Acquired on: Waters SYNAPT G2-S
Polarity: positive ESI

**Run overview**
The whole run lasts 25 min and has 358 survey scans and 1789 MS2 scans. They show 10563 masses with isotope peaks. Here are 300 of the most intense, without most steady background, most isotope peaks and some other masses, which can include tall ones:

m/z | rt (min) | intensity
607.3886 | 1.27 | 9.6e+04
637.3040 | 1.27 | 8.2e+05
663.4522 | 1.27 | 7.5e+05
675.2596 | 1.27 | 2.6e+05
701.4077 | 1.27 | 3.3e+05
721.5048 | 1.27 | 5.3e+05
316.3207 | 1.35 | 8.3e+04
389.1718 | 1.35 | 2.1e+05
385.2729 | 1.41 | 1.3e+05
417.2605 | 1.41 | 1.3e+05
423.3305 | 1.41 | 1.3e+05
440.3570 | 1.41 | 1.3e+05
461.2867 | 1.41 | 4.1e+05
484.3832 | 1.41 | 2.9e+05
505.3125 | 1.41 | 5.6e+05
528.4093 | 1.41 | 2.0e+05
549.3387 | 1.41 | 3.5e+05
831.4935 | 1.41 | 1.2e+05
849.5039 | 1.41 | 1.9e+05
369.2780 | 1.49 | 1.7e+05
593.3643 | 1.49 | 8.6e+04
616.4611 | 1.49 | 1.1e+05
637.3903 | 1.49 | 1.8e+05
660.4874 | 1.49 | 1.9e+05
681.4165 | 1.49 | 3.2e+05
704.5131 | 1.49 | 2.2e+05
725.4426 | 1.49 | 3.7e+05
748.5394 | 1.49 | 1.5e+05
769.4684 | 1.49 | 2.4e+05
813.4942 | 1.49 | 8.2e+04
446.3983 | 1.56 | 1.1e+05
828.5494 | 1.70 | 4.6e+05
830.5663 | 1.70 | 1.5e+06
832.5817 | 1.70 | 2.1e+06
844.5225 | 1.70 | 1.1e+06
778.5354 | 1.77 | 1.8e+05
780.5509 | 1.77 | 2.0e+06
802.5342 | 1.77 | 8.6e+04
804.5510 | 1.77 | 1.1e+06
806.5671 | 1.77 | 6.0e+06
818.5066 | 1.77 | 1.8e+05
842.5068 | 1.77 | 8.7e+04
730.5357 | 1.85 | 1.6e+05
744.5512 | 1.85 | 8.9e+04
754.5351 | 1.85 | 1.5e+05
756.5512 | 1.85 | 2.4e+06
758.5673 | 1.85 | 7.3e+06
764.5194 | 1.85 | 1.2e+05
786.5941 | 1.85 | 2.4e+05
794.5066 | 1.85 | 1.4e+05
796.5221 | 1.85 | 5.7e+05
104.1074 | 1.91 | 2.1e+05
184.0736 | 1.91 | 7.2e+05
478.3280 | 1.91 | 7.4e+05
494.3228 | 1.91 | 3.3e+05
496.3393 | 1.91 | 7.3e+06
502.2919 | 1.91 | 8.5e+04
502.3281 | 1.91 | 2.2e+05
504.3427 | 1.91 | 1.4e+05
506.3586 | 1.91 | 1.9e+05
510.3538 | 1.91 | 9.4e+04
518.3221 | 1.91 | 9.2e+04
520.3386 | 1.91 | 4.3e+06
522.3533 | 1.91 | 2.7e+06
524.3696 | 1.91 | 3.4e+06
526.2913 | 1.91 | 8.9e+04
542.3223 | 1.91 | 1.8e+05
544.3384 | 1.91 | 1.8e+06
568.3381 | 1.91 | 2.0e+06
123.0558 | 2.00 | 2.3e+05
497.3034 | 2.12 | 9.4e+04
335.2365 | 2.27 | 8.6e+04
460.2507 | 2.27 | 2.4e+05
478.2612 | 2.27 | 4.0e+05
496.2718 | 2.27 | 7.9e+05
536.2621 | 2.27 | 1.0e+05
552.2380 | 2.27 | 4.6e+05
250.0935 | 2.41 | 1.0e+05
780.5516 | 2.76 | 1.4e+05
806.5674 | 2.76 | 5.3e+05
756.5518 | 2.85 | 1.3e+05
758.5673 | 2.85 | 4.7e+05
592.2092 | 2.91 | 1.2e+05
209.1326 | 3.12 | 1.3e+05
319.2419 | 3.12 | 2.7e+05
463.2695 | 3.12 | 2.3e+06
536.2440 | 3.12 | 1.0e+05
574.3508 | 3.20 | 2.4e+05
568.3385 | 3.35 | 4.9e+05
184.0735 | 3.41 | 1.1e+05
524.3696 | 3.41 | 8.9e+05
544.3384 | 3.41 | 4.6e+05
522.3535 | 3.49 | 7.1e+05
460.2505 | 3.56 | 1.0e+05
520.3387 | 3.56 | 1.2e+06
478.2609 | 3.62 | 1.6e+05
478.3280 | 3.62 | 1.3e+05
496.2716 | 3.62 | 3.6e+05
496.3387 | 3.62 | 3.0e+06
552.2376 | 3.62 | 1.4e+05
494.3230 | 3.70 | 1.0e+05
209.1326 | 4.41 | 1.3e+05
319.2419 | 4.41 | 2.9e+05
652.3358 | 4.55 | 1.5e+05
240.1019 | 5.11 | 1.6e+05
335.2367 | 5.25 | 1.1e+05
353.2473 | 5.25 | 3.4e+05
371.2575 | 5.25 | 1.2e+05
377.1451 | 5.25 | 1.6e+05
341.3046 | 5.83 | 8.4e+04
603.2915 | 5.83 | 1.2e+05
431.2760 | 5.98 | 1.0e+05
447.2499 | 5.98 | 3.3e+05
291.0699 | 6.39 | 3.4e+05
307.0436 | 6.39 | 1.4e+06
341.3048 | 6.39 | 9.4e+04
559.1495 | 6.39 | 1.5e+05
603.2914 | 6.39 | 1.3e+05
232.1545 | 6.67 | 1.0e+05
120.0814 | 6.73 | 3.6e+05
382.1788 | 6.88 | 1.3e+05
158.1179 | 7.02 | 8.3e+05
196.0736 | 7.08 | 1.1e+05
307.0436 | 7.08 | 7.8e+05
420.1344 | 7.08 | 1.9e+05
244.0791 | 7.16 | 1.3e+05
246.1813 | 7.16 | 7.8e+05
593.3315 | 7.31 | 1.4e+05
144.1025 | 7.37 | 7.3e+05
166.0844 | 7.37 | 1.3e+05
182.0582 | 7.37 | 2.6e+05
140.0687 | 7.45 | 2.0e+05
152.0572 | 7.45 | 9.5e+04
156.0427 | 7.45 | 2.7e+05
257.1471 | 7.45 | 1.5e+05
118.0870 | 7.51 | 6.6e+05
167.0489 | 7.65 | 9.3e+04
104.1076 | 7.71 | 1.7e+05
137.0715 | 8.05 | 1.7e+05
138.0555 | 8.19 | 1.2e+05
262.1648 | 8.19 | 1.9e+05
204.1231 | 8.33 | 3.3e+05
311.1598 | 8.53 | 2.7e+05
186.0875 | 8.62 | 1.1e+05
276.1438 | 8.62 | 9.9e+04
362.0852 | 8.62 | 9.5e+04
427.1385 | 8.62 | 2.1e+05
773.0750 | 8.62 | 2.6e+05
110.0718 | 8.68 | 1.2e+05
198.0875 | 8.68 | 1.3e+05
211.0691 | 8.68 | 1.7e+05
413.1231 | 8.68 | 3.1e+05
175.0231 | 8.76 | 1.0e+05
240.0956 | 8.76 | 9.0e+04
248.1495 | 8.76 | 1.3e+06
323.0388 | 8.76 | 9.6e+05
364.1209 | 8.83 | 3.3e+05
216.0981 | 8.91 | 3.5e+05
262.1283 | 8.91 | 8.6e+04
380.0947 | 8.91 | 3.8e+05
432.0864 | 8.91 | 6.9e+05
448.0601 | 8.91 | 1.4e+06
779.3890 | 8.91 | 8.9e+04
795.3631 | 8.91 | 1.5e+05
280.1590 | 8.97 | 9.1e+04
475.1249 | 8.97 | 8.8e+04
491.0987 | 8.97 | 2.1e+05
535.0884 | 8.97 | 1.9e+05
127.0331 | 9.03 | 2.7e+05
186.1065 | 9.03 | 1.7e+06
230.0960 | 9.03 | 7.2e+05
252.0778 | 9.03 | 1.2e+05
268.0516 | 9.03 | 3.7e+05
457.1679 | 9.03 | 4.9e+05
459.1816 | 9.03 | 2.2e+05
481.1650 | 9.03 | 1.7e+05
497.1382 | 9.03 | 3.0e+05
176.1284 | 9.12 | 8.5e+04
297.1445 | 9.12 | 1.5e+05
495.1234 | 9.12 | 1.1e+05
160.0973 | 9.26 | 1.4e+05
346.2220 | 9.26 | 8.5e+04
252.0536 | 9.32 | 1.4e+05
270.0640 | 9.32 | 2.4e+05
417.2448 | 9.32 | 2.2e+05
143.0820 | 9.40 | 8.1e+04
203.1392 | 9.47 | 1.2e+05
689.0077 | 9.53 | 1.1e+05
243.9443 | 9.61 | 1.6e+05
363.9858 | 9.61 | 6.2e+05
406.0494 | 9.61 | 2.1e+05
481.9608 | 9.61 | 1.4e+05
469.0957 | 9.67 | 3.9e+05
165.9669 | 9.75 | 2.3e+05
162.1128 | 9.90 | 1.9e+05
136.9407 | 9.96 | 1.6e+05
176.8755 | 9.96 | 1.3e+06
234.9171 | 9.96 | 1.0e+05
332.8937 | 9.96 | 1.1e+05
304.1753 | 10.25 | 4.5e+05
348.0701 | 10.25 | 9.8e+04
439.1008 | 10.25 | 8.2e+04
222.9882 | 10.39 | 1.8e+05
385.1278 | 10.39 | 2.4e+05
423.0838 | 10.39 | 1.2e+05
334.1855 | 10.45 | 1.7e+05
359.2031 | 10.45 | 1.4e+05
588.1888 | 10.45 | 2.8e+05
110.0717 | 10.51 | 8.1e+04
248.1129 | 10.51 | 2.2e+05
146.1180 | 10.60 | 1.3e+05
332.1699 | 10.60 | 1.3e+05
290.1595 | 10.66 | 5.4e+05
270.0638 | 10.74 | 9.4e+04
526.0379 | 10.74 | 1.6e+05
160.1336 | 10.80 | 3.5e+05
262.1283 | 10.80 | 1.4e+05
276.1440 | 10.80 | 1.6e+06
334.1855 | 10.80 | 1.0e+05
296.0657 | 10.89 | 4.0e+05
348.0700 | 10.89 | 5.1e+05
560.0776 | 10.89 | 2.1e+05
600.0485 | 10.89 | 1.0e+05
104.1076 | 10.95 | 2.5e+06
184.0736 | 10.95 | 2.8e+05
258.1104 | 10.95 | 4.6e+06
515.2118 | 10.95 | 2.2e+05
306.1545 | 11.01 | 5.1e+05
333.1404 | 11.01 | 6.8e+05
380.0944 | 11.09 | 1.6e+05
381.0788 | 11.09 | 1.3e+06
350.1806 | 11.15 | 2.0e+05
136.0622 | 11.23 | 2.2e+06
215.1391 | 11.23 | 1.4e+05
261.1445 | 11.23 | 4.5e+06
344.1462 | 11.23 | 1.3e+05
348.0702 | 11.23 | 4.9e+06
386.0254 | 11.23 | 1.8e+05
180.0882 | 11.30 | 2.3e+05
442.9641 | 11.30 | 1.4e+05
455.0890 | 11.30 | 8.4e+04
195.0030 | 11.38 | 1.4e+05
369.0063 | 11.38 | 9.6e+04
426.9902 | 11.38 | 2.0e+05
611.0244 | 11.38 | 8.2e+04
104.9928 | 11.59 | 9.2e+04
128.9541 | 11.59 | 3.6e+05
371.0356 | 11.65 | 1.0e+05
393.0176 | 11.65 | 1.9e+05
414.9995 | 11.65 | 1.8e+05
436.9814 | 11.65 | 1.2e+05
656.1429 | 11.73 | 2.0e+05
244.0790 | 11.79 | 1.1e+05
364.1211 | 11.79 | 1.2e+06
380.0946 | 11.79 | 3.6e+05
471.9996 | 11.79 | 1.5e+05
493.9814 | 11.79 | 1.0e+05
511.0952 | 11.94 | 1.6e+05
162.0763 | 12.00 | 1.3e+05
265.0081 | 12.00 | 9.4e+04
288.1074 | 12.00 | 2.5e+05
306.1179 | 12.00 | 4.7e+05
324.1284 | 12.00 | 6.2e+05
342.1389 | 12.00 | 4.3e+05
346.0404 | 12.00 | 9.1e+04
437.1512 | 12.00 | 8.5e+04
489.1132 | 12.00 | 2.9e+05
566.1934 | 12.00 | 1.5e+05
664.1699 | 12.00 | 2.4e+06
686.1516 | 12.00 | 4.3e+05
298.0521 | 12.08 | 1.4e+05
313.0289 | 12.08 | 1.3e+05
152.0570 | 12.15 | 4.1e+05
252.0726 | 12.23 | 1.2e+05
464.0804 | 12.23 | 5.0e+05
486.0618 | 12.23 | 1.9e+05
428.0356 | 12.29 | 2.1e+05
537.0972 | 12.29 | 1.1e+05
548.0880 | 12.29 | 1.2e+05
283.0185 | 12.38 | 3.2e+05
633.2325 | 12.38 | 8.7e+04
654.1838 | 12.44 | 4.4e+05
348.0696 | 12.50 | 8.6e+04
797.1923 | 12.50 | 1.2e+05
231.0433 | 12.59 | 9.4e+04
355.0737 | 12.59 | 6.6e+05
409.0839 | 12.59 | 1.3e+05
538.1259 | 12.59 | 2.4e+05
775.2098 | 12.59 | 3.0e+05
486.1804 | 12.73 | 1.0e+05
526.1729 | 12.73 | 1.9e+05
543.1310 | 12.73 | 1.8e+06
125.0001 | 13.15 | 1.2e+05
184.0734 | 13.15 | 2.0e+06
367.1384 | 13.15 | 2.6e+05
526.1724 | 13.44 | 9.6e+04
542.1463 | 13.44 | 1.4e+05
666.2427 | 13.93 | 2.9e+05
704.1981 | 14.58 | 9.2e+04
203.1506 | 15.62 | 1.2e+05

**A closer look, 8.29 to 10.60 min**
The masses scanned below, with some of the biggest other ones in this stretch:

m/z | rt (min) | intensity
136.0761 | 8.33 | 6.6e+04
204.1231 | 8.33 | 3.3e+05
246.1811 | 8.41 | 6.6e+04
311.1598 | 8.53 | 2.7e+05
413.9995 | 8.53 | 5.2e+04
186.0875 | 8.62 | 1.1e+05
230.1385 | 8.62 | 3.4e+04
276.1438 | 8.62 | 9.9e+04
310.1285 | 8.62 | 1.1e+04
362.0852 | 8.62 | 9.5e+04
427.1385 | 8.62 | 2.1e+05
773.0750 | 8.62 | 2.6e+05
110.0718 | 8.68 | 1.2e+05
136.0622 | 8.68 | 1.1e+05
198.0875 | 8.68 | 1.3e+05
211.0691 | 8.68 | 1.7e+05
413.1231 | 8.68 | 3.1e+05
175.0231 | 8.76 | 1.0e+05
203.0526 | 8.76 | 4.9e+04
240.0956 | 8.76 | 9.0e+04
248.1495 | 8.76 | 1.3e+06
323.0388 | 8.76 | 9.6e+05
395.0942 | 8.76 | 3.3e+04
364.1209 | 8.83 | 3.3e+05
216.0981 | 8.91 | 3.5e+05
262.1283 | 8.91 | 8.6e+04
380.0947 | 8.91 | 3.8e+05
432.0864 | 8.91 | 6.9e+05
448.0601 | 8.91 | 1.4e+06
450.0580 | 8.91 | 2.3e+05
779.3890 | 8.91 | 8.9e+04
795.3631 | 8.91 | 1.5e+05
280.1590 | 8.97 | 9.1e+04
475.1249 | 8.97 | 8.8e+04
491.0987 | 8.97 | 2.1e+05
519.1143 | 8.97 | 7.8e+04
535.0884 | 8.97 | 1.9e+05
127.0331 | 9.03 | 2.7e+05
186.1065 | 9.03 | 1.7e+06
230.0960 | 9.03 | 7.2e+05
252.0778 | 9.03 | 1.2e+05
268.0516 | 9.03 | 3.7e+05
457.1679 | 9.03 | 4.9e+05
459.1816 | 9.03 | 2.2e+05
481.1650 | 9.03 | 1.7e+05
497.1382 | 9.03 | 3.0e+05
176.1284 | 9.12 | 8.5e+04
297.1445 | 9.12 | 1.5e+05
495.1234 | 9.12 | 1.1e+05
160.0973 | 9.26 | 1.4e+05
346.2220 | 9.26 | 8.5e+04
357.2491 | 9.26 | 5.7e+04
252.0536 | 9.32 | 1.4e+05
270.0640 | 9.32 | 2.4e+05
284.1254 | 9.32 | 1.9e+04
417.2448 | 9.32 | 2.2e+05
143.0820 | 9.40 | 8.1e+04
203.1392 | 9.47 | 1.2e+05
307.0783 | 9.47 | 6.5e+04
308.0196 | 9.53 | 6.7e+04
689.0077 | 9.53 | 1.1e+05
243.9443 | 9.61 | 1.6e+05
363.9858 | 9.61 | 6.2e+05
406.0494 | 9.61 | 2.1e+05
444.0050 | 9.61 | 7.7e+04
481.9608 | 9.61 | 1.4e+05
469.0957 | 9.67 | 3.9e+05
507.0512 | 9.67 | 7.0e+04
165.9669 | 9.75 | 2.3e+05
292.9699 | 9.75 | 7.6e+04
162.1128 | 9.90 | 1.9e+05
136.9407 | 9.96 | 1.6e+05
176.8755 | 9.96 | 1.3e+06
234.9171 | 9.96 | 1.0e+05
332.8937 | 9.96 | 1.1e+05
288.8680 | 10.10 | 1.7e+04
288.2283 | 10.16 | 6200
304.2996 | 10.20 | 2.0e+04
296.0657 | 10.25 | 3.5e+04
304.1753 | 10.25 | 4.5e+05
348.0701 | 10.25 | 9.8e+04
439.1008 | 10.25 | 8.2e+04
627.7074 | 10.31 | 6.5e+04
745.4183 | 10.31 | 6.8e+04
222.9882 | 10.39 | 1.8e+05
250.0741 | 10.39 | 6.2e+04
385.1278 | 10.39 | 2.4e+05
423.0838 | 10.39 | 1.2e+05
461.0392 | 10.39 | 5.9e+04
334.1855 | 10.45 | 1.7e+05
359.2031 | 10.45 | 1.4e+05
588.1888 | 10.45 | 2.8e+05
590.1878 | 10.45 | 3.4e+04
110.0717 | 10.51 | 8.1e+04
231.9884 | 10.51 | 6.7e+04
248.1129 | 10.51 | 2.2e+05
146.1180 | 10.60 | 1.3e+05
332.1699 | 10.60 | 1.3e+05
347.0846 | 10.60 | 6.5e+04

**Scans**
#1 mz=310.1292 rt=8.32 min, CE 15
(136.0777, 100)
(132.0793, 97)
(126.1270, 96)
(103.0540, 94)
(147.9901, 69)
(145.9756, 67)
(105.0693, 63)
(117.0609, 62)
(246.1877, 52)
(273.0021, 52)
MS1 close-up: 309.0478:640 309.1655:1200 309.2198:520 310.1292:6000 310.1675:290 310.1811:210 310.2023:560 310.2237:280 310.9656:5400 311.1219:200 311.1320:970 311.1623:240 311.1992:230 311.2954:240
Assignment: Low-mass fragments fit 103.0540 C8H7+.

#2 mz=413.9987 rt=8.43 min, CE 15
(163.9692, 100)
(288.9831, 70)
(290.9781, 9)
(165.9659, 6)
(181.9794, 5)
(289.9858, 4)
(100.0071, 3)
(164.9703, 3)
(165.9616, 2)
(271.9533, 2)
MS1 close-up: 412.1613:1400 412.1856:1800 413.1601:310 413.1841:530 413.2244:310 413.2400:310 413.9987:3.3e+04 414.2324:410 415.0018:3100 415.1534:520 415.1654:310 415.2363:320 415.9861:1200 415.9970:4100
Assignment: Likely inorganic or metal-containing ion. Estimated probability 0.80.

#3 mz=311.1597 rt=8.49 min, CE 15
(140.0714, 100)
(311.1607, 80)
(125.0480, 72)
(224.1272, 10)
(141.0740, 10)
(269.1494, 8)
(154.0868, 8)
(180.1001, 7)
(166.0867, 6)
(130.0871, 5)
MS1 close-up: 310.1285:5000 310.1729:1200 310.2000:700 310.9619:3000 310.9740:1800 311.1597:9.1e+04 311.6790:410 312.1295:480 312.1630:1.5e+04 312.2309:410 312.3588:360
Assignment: Likely formula C15H22N2O5 ([M+H]+, ion C15H23N2O5+). Estimated probability 0.86. Class: Carboxylic acids and derivatives.
Fragment ions: 311.1607 = precursor; 269.1494 = C13H21N2O4+ (C2H2O lost); 166.0867 = C9H12NO2+; 154.0868 = C8H12NO2+; 140.0714 = C7H10NO2+; 130.0871 = C6H12NO2+; 125.0480 = C6H7NO2+•

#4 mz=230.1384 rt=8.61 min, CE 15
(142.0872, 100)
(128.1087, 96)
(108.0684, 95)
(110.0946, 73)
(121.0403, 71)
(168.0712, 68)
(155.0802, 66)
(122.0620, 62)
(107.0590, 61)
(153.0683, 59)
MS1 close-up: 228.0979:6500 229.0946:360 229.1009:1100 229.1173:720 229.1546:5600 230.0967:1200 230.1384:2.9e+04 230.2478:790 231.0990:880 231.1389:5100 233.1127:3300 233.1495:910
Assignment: Best ion formula, uncertain: C11H20NO4+. Much of the strong signal is not assigned to this ion.

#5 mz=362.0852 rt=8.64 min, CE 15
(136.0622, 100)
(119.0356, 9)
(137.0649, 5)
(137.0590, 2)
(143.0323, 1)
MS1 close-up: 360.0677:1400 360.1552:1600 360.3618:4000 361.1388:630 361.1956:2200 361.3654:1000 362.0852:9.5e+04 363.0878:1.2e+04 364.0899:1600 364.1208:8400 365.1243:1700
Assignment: Likely formula C11H16N5O7P ([M+H]+, ion C11H17N5O7P+). Estimated probability 0.74.
Chance of each structure for C11H16N5O7P [M+H]+: COP(=O)(O)OCC1OC(n2cnc3c(N)ncnc32)C(O)C1O (0.07); 2'-O-methyladenosine 5'-monophosphate, COC1C(O)C(COP(=O)(O)O)OC1n1cnc2c(N)ncnc21 (0.06); Nc1ncnc2c1ncn2C1OC(C(O)CP(=O)(O)O)C(O)C1O (0.03); something else (0.84)
Fragment ions: 136.0622 = C5H6N5+; 119.0356 = C5H3N4+

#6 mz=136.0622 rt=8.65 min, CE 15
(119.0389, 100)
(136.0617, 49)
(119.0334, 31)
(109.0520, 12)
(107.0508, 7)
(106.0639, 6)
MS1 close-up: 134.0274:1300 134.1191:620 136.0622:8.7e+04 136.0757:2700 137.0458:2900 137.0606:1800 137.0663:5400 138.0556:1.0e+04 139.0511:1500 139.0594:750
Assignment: The ion is C5H6N5+. A better scan would help confirm this.

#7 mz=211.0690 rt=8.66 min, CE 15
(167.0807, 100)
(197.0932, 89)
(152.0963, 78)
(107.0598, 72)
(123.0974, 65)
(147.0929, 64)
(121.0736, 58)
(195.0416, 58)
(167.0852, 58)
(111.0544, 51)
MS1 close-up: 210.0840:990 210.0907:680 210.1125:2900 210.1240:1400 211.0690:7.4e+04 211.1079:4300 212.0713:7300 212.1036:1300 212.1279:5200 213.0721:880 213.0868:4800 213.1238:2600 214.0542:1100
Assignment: Neutral losses: CO2 to 167.0807.

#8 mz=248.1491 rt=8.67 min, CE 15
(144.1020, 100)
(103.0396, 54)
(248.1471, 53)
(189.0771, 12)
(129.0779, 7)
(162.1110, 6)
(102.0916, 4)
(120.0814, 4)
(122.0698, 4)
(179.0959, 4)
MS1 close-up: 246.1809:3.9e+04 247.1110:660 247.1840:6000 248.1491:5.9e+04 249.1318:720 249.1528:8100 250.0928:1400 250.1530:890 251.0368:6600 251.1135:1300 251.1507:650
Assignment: Neutral losses: C3H9N to 189.0771. Formula candidates: C11H22NO5+ 0.68. Top candidate: [M+H]+ of C11H21NO5. If C11H22NO5+: fragment formulas: 189.0771 C8H13O5+, 144.1020 C7H14NO2+, 103.0396 C4H7O3+.

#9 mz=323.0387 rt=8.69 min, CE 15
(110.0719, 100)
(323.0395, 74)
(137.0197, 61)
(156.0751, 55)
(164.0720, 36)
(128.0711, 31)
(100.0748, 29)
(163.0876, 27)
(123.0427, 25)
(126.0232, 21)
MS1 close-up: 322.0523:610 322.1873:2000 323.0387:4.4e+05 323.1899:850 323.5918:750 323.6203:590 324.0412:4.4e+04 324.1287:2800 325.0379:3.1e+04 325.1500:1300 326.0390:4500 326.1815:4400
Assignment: No annotation.

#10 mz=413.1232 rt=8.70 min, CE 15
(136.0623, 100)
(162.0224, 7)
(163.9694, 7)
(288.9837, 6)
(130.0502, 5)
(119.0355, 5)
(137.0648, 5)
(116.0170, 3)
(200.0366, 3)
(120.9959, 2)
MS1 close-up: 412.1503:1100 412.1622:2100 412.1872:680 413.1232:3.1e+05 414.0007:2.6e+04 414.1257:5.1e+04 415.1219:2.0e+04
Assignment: Likely formula C15H20N6O6S ([M+H]+, ion C15H21N6O6S+). Estimated probability 0.98. Class: 5'-deoxyribonucleosides.
Chance of each structure for C15H20N6O6S [M+H]+: CC(=O)NC(CSCC1OC(n2cnc3c(N)ncnc32)C(O)C1O)C(=O)O (in silico) (0.22); something else (0.78)
Fragment ions: 162.0224 = C5H8NO3S+; 136.0623 = C5H6N5+; 130.0502 = C5H8NO3+; 119.0355 = C5H3N4+

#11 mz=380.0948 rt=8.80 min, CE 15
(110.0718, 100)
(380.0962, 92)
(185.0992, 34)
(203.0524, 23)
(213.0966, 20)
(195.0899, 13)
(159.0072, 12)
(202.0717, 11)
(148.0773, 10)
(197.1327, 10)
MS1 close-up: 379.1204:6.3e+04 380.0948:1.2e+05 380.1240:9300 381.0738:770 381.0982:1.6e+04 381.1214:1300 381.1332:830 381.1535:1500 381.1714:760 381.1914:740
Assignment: Unknown.

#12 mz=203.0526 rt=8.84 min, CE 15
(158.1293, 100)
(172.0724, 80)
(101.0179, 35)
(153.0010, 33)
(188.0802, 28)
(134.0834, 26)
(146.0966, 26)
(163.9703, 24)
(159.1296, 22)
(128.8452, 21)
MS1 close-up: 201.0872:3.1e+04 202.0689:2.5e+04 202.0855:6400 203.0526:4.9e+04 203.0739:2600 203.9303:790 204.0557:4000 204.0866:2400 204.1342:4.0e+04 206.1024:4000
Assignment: Unassigned.

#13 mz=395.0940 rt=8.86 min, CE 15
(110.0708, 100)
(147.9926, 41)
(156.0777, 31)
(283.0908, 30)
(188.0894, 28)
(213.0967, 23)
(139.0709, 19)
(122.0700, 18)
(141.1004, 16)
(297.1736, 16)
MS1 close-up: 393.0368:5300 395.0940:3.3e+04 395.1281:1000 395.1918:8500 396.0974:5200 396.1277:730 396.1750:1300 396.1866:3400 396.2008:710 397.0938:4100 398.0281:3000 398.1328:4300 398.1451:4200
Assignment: Low-mass fragments fit 110.0708 C5H8N3+.

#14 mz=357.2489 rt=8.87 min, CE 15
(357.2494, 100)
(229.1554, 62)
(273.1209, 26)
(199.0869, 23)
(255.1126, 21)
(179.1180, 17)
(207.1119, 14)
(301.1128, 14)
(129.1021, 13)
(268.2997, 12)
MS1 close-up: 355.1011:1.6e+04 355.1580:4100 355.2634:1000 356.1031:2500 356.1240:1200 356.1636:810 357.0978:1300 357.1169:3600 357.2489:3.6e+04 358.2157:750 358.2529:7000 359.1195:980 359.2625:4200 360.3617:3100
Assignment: No confident match or formula.

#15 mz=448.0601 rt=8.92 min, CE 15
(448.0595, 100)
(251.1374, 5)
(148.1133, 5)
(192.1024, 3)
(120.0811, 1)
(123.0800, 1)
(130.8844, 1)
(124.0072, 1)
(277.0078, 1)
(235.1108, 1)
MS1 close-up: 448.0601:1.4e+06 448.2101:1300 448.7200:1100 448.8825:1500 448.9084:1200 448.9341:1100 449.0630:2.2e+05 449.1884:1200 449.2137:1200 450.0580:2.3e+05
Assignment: Low-mass fragments fit 120.0811 C8H10N+.

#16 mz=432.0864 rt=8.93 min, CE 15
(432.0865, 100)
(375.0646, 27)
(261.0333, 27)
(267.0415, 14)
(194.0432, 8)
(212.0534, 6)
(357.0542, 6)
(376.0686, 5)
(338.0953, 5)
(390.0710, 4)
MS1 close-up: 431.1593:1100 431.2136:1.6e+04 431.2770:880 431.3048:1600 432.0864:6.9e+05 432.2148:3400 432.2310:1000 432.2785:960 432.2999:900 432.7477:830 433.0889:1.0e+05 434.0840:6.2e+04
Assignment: Likely formula C14H23N3O7S2 ([M+Na]+, ion C14H23N3NaO7S2+). A better scan would help confirm this. Estimated probability 0.89.
Chance of each structure for C14H23N3O7S2 [M+Na]+: CCSSCC(NC(=O)CCC(NC(C)=O)C(=O)O)C(=O)NCC(=O)O (in silico) (0.16); something else (0.84)
Fragment ions: 432.0865 = precursor; 267.0415 = C9H12N2NaO4S+; 194.0432 = C7H9NNaO4+

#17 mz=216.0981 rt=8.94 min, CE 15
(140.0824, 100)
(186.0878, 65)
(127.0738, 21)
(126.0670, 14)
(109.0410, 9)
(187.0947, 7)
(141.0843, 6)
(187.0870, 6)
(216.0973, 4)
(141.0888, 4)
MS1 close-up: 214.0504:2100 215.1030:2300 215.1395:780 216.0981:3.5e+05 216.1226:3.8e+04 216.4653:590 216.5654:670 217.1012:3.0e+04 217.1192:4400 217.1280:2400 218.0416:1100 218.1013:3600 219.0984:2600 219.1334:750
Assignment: Neutral losses: CH2O to 186.0878. Formula candidates: C8H14N3O4+ 0.79. Top candidate: [M+H]+ of C8H13N3O4. If C8H14N3O4+: fragments: 186.0878 C7H12N3O3+, 140.0824 C6H10N3O+, 126.0670 C5H8N3O+.

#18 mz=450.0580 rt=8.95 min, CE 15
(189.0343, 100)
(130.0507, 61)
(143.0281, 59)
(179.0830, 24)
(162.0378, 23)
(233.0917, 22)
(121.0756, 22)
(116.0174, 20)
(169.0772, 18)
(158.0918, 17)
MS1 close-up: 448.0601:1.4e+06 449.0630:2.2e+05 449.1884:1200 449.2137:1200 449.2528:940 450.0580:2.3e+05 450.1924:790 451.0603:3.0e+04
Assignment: Low-mass fragments fit 130.0507 C5H8NO3+.

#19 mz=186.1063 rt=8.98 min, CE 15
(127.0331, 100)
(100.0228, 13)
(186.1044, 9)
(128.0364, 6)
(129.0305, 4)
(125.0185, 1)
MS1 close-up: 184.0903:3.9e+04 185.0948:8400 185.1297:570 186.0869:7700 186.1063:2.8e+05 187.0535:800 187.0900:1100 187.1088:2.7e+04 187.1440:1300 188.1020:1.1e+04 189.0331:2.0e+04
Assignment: Best ion formula, uncertain: C8H16N3S+. Estimated probability 0.81.
Fragment ions: 186.1044 = precursor; 127.0331 = C5H7N2S+ (C3H9N lost); 100.0228 = C4H6NS+ (C4H10N2 lost)

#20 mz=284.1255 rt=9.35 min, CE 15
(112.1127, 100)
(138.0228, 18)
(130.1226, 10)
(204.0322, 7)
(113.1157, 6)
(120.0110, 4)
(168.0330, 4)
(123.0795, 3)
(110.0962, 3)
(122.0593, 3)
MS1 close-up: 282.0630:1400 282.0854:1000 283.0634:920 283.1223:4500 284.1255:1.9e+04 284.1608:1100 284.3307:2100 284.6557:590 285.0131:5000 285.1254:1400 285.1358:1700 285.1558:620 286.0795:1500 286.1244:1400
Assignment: Low-mass fragments fit 112.1127 C7H14N+. Formula candidates: C10H23NO6P+ 0.28.

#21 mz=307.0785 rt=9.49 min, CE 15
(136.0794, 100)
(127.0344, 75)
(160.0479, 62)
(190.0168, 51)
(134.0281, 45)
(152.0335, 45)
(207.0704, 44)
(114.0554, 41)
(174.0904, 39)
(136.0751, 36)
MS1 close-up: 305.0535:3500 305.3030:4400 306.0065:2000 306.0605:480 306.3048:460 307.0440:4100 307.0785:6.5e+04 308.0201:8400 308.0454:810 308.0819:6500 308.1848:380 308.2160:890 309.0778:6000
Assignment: Low-mass fragments fit 114.0554 C5H8NO2+.

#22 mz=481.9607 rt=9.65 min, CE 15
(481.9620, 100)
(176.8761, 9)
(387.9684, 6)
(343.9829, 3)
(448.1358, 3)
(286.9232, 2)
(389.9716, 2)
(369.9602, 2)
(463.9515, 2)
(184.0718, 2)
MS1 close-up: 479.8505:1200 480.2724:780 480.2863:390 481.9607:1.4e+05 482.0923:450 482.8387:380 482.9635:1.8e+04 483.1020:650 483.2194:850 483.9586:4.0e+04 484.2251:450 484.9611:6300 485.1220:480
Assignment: Neutral losses: H2O to 463.9515.

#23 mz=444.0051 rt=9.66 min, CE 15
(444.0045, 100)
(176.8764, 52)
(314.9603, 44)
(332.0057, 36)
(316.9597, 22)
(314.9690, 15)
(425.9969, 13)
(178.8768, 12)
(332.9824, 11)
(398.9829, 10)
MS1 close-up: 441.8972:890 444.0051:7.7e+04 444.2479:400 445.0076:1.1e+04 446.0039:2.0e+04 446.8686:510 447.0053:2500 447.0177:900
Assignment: Neutral losses: H2O to 425.9969.

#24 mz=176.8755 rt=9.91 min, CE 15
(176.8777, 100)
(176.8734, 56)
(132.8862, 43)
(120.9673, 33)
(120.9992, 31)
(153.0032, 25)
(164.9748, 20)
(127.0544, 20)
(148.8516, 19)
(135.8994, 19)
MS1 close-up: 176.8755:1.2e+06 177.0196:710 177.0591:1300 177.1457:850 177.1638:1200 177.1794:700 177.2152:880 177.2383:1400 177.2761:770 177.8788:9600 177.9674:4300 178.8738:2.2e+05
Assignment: Neutral losses: CO2 to 132.8862.

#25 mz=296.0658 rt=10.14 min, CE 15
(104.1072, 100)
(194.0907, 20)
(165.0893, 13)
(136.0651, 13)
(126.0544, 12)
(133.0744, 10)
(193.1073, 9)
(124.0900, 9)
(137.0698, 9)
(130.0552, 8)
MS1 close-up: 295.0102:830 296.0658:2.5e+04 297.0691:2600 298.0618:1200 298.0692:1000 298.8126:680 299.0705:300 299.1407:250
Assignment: Best ion formula, uncertain: C8H20KNO6P+. Another ion of the same compound would help confirm this. Estimated probability 0.69.
Fragment ions: 126.0544 = C6H8NO2+; 104.1072 = C5H14NO+

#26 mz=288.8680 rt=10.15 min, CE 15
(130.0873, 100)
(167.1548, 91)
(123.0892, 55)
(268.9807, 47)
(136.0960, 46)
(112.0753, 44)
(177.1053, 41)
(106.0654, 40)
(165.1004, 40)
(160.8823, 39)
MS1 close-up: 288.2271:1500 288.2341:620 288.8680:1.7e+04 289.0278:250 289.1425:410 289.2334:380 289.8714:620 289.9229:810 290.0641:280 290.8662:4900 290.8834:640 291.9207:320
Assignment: Not annotated.

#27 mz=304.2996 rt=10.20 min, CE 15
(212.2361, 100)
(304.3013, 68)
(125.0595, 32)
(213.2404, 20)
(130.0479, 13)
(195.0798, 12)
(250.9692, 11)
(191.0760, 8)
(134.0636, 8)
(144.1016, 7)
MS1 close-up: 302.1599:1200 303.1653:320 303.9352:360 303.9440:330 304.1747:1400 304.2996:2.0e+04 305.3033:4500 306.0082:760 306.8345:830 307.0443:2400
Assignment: Best ion formula, uncertain: C21H38N+.

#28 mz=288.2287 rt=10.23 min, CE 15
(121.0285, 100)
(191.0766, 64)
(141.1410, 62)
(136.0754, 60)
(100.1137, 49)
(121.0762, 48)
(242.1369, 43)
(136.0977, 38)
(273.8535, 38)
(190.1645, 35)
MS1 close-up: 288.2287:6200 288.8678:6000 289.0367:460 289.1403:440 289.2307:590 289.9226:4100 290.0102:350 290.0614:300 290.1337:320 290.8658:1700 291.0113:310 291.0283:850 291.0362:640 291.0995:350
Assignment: Low-mass fragments fit 136.0977 C5H14NO3+. The spectrum may be mixed.

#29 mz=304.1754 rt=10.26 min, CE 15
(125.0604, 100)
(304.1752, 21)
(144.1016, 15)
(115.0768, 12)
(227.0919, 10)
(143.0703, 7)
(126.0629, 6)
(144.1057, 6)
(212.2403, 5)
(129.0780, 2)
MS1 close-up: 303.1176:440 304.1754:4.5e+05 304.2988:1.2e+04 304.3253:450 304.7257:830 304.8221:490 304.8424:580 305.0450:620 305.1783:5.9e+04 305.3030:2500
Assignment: Probably CAR 7:1;O2, C14H25NO6, as [M+H]+. Estimated probability 0.77.
Fragment ions: 304.1752 = precursor; 227.0919 = C11H15O5+; 144.1016 = C7H14NO2+; 143.0703 = C7H11O3+; 125.0604 = C7H9O2+

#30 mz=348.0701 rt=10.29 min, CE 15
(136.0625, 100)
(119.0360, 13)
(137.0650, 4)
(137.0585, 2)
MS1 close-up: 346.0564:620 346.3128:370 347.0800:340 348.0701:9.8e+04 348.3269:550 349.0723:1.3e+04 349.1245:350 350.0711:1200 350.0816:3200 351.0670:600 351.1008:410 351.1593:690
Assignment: [M+H]+ of C10H14N5O7P; probably adenosine 5'-monophosphate, Nc1ncnc2c1ncn2C1OC(COP(=O)(O)O)C(O)C1O or a near isomer. Estimated probability 0.84.
Chance of each structure for C10H14N5O7P [M+H]+: adenosine 5'-monophosphate, Nc1ncnc2c1ncn2C1OC(COP(=O)(O)O)C(O)C1O (0.30); 3'-AMP, Nc1ncnc2c1ncn2C1OC(CO)C(OP(=O)(O)O)C1O (0.05); 2'-Adenylic acid, Nc1ncnc2c1ncn2C1OC(CO)C(O)C1OP(=O)(O)O (0.04); something else (0.61)
Fragment ions: 136.0625 = C5H6N5+; 119.0360 = C5H3N4+

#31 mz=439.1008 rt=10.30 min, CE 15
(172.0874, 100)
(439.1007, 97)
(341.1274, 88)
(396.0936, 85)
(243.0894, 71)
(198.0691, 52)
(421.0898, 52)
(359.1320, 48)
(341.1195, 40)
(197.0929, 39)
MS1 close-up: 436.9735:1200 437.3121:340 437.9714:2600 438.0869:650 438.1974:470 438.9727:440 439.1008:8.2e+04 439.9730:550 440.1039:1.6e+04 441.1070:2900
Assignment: The ion is C17H20N4O8P+.

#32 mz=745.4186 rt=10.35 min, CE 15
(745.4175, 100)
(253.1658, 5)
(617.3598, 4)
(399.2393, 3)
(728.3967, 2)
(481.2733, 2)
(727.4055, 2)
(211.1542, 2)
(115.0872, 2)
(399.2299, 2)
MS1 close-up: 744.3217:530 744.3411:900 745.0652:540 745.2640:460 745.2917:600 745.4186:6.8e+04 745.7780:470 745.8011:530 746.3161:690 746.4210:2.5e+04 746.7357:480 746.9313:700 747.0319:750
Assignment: Neutral losses: NH3 to 728.3967. Low-mass fragments fit 115.0872 C5H11N2O+.

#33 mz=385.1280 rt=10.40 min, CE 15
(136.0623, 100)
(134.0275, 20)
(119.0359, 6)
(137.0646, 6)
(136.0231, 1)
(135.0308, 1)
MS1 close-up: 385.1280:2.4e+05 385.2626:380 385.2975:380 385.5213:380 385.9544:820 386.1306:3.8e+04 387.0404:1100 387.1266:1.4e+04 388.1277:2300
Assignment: [M+H]+ of C14H20N6O5S: S-adenosylhomocysteine, Nc1ncnc2c1ncn2C1OC(CSCCC(N)C(=O)O)C(O)C1O, or an isomer much like it. Estimated probability 0.97. Class: 5'-deoxyribonucleosides.
Chance of each structure for C14H20N6O5S [M+H]+: S-adenosylhomocysteine, Nc1ncnc2c1ncn2C1OC(CSCCC(N)C(=O)O)C(O)C1O (0.40); something else (0.60)
Fragment ions: 136.0623 = C5H6N5+; 134.0275 = C4H8NO2S+; 119.0359 = C5H3N4+

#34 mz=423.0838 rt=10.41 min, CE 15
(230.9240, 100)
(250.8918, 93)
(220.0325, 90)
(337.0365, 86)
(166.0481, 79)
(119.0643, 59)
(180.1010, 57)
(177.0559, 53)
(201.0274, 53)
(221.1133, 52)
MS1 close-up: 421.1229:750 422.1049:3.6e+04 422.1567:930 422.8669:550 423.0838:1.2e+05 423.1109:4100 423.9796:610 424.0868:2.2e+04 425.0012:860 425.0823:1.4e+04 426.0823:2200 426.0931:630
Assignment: Appears at about the same time as scan 33, and together they fit one molecule, C14H20N6O5S, as [M+H]+ there and [M+K]+ here. The ion is then C14H20KN6O5S+.
Fragment ions: 337.0365 = C11H14KN4O4S+ (C3H6N2O lost); 221.1133 = C8H17N2O5+; 201.0274 = C5H10KN2O4+; 180.1010 = C8H12N4O+•; 166.0481 = C6H6N4O2+•; 119.0643 = C4H11N2S+

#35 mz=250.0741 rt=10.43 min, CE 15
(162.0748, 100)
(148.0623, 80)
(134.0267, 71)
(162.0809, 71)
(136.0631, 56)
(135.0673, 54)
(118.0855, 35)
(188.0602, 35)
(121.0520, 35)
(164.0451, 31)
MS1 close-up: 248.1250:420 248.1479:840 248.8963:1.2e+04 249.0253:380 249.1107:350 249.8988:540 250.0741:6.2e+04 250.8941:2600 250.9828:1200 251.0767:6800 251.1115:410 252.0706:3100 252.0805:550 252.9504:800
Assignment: Unassigned.

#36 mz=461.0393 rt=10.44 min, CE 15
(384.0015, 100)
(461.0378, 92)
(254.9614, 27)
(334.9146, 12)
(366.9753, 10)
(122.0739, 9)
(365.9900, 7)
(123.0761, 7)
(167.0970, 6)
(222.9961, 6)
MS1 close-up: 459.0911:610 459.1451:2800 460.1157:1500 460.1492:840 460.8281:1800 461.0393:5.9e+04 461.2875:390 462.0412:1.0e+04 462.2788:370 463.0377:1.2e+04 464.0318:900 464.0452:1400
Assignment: Unknown.

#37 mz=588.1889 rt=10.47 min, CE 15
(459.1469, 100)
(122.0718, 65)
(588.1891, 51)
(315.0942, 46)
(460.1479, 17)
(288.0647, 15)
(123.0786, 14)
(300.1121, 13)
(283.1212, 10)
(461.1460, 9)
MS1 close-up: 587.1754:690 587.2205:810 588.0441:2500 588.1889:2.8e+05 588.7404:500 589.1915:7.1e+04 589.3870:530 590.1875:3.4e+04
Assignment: Likely formula C22H33N7O8S2 ([M+H]+, ion C22H34N7O8S2+). Estimated probability 0.87.
Chance of each structure for C22H33N7O8S2 [M+H]+: CC(=C(CCO)SSCC(NC(=O)CCC(N)C(=O)O)C(=O)NCC(=O)O)N(C=O)Cc1cnc(C)nc1N (in silico) (0.15); something else (0.85)
Fragment ions: 588.1891 = precursor; 461.1460 = C16H25N6O8S+; 459.1469 = C20H23N6O5S+; 283.1212 = C11H23O6S+; 123.0786 = C6H9N3+•; 122.0718 = C6H8N3+

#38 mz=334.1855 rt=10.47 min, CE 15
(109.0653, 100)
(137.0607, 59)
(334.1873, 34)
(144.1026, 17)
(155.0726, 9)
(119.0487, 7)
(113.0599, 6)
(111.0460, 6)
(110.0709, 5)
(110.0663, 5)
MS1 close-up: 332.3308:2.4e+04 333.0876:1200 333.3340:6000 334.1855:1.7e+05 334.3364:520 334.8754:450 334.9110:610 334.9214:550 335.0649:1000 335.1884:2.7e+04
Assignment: A weak lead: CAR 8:1;O3, C15H27NO7, [M+H]+. Estimated probability 0.65.
Fragment ions: 334.1873 = precursor; 144.1026 = C7H14NO2+; 137.0607 = C8H9O2+; 119.0487 = C8H7O+; 113.0599 = C6H9O2+; 109.0653 = C7H9O+

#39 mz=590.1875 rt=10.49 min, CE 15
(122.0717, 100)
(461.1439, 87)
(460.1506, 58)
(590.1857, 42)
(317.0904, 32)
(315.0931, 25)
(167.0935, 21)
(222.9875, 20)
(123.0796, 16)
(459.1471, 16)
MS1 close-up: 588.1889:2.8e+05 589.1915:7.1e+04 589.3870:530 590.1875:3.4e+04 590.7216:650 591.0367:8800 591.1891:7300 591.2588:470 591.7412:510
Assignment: Low-mass fragments fit 122.0717 C6H8N3+. Formula candidates: C29H28N5O9+ 0.10.

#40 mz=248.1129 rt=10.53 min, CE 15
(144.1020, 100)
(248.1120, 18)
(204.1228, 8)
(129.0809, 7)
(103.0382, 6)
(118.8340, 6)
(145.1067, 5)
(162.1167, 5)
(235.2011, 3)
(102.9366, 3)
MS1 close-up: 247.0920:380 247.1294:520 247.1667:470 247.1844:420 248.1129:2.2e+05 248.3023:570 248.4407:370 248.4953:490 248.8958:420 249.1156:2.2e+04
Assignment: Best ion formula, uncertain: C10H18NO6+. Estimated probability 0.84.
Chance of each structure for C10H17NO6 [M+H]+: Malonylcarnitine, C[N+](C)(C)CC(CC(=O)[O-])OC(=O)CC(=O)O (0.20); 4-(2-carboxyacetyl)oxy-2-(propylamino)butanoic acid, CCCNC(CCOC(=O)CC(=O)O)C(=O)O (0.04); something else (0.76)
Fragment ions: 248.1120 = precursor; 204.1228 = C9H18NO4+ (CO2 lost); 144.1020 = C7H14NO2+

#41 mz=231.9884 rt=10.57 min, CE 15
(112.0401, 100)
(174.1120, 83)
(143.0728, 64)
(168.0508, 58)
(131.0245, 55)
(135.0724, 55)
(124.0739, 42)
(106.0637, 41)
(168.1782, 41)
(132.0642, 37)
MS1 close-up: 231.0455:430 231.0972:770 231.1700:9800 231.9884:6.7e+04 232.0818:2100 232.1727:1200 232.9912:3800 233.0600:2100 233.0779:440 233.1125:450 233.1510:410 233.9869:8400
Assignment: No confident match or formula.

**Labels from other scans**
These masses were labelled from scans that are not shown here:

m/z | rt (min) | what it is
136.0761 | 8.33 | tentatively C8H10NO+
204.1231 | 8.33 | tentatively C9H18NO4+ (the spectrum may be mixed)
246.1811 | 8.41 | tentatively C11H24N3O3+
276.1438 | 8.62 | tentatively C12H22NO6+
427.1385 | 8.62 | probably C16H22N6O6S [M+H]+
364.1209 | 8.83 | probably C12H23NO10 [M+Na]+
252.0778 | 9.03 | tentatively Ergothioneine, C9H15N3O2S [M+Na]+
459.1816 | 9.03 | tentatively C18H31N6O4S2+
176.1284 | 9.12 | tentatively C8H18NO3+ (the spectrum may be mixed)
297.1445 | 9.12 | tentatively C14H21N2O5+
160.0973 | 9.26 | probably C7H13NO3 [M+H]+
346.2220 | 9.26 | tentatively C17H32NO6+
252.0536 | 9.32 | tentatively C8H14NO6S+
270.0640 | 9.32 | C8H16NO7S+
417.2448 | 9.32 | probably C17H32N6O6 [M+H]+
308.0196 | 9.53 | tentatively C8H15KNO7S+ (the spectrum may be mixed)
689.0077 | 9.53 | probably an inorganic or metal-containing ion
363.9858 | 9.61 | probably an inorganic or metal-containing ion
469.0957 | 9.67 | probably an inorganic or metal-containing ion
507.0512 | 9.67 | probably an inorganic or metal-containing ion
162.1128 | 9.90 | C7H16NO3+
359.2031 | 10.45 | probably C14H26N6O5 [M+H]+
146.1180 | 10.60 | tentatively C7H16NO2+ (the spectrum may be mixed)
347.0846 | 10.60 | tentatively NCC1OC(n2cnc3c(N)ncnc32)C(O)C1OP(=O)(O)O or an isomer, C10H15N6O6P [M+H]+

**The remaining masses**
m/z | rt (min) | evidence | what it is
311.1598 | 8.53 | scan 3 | probably C15H22N2O5 [M+H]+
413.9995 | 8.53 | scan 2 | probably an inorganic or metal-containing ion
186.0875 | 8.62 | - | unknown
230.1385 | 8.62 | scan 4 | tentatively C11H20NO4+ (the spectrum may be mixed)
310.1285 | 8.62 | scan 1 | unknown
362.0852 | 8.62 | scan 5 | probably C11H16N5O7P [M+H]+
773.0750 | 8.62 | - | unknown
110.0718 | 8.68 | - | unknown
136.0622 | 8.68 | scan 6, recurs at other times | probably C5H6N5+ (perhaps background, or a peak's tail)
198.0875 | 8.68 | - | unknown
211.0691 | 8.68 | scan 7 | unknown
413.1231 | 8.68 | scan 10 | probably C15H20N6O6S [M+H]+
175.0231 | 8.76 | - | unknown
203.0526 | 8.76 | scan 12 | unknown
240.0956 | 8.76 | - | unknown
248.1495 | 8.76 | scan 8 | unknown
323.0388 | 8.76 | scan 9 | unknown
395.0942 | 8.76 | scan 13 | unknown
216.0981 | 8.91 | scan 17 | unknown
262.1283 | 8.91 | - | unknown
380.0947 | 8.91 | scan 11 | unknown
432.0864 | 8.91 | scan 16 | probably C14H23N3O7S2 [M+Na]+
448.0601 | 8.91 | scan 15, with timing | probably [M+K]+ of the molecule that gives 432.0864 (C14H23N3O7S2)
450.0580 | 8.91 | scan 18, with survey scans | probably an isotope peak of 448.0601
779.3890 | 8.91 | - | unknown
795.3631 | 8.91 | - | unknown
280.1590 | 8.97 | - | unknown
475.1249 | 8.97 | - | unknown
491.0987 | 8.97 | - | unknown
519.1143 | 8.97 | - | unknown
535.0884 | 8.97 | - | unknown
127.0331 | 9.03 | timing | probably an in-source fragment of the molecule that gives 186.1065 (tentatively C8H16N3S+)
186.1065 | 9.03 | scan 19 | tentatively C8H16N3S+
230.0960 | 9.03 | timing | probably [M+H]+ of the molecule that gives 252.0778 (tentatively Ergothioneine)
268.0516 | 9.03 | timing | probably [M+K]+ of the molecule that gives 252.0778 (tentatively Ergothioneine)
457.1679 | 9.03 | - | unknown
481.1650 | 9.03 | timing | probably [2M+Na]+ of the molecule that gives 252.0778 (tentatively Ergothioneine)
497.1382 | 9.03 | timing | probably [M+K]+ of the molecule that gives 459.1816 (tentatively C18H30N6O4S2)
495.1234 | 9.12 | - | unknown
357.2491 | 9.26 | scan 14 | unknown
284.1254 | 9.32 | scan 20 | unknown
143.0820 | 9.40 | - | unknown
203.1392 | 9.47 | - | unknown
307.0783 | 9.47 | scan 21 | unknown
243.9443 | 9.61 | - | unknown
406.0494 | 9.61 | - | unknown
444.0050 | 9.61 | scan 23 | unknown
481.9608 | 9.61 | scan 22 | unknown
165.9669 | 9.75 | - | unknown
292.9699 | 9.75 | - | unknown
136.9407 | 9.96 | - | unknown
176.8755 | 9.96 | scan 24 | unknown
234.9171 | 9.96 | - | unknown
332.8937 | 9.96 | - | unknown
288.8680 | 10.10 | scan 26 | unknown
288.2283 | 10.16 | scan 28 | unknown
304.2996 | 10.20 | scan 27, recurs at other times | tentatively C21H38N+ (perhaps background, or a peak's tail)
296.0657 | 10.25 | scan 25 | tentatively C8H20KNO6P+
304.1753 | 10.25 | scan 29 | likely CAR 7:1;O2, C14H25NO6 [M+H]+
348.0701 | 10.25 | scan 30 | likely adenosine 5'-monophosphate or an isomer, C10H14N5O7P [M+H]+
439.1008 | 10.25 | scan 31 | probably C17H20N4O8P+
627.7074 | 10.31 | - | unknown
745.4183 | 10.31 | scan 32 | unknown
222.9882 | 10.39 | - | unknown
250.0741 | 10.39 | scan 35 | unknown
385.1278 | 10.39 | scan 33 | S-adenosylhomocysteine or an isomer, C14H20N6O5S [M+H]+
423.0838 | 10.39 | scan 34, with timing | probably [M+K]+ of the molecule that gives 385.1278 (S-adenosylhomocysteine or an isomer)
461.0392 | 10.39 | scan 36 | unknown
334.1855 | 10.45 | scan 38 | tentatively CAR 8:1;O3, C15H27NO7 [M+H]+
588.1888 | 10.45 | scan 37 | probably C22H33N7O8S2 [M+H]+
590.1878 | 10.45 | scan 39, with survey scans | probably an isotope peak of 588.1888
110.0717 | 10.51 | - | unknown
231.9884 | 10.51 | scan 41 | unknown
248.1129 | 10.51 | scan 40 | tentatively C10H18NO6+
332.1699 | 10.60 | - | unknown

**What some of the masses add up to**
- At 8.91 min, 2 masses probably come from one molecule, C14H23N3O7S2: 432.0864 [M+Na]+ and 448.0601 [M+K]+.
- At 9.03 min, 4 masses probably come from one molecule, tentatively Ergothioneine (C9H15N3O2S): 252.0778 [M+Na]+, 230.0960 [M+H]+, 268.0516 [M+K]+ and 481.1650 [2M+Na]+.
- At 9.03 min, 2 masses probably come from one molecule, C18H30N6O4S2: 459.1816 [M+H]+ and 497.1382 [M+K]+.
- At 10.39 min, 2 masses probably come from one molecule, S-adenosylhomocysteine or an isomer (C14H20N6O5S): 385.1278 [M+H]+ and 423.0838 [M+K]+.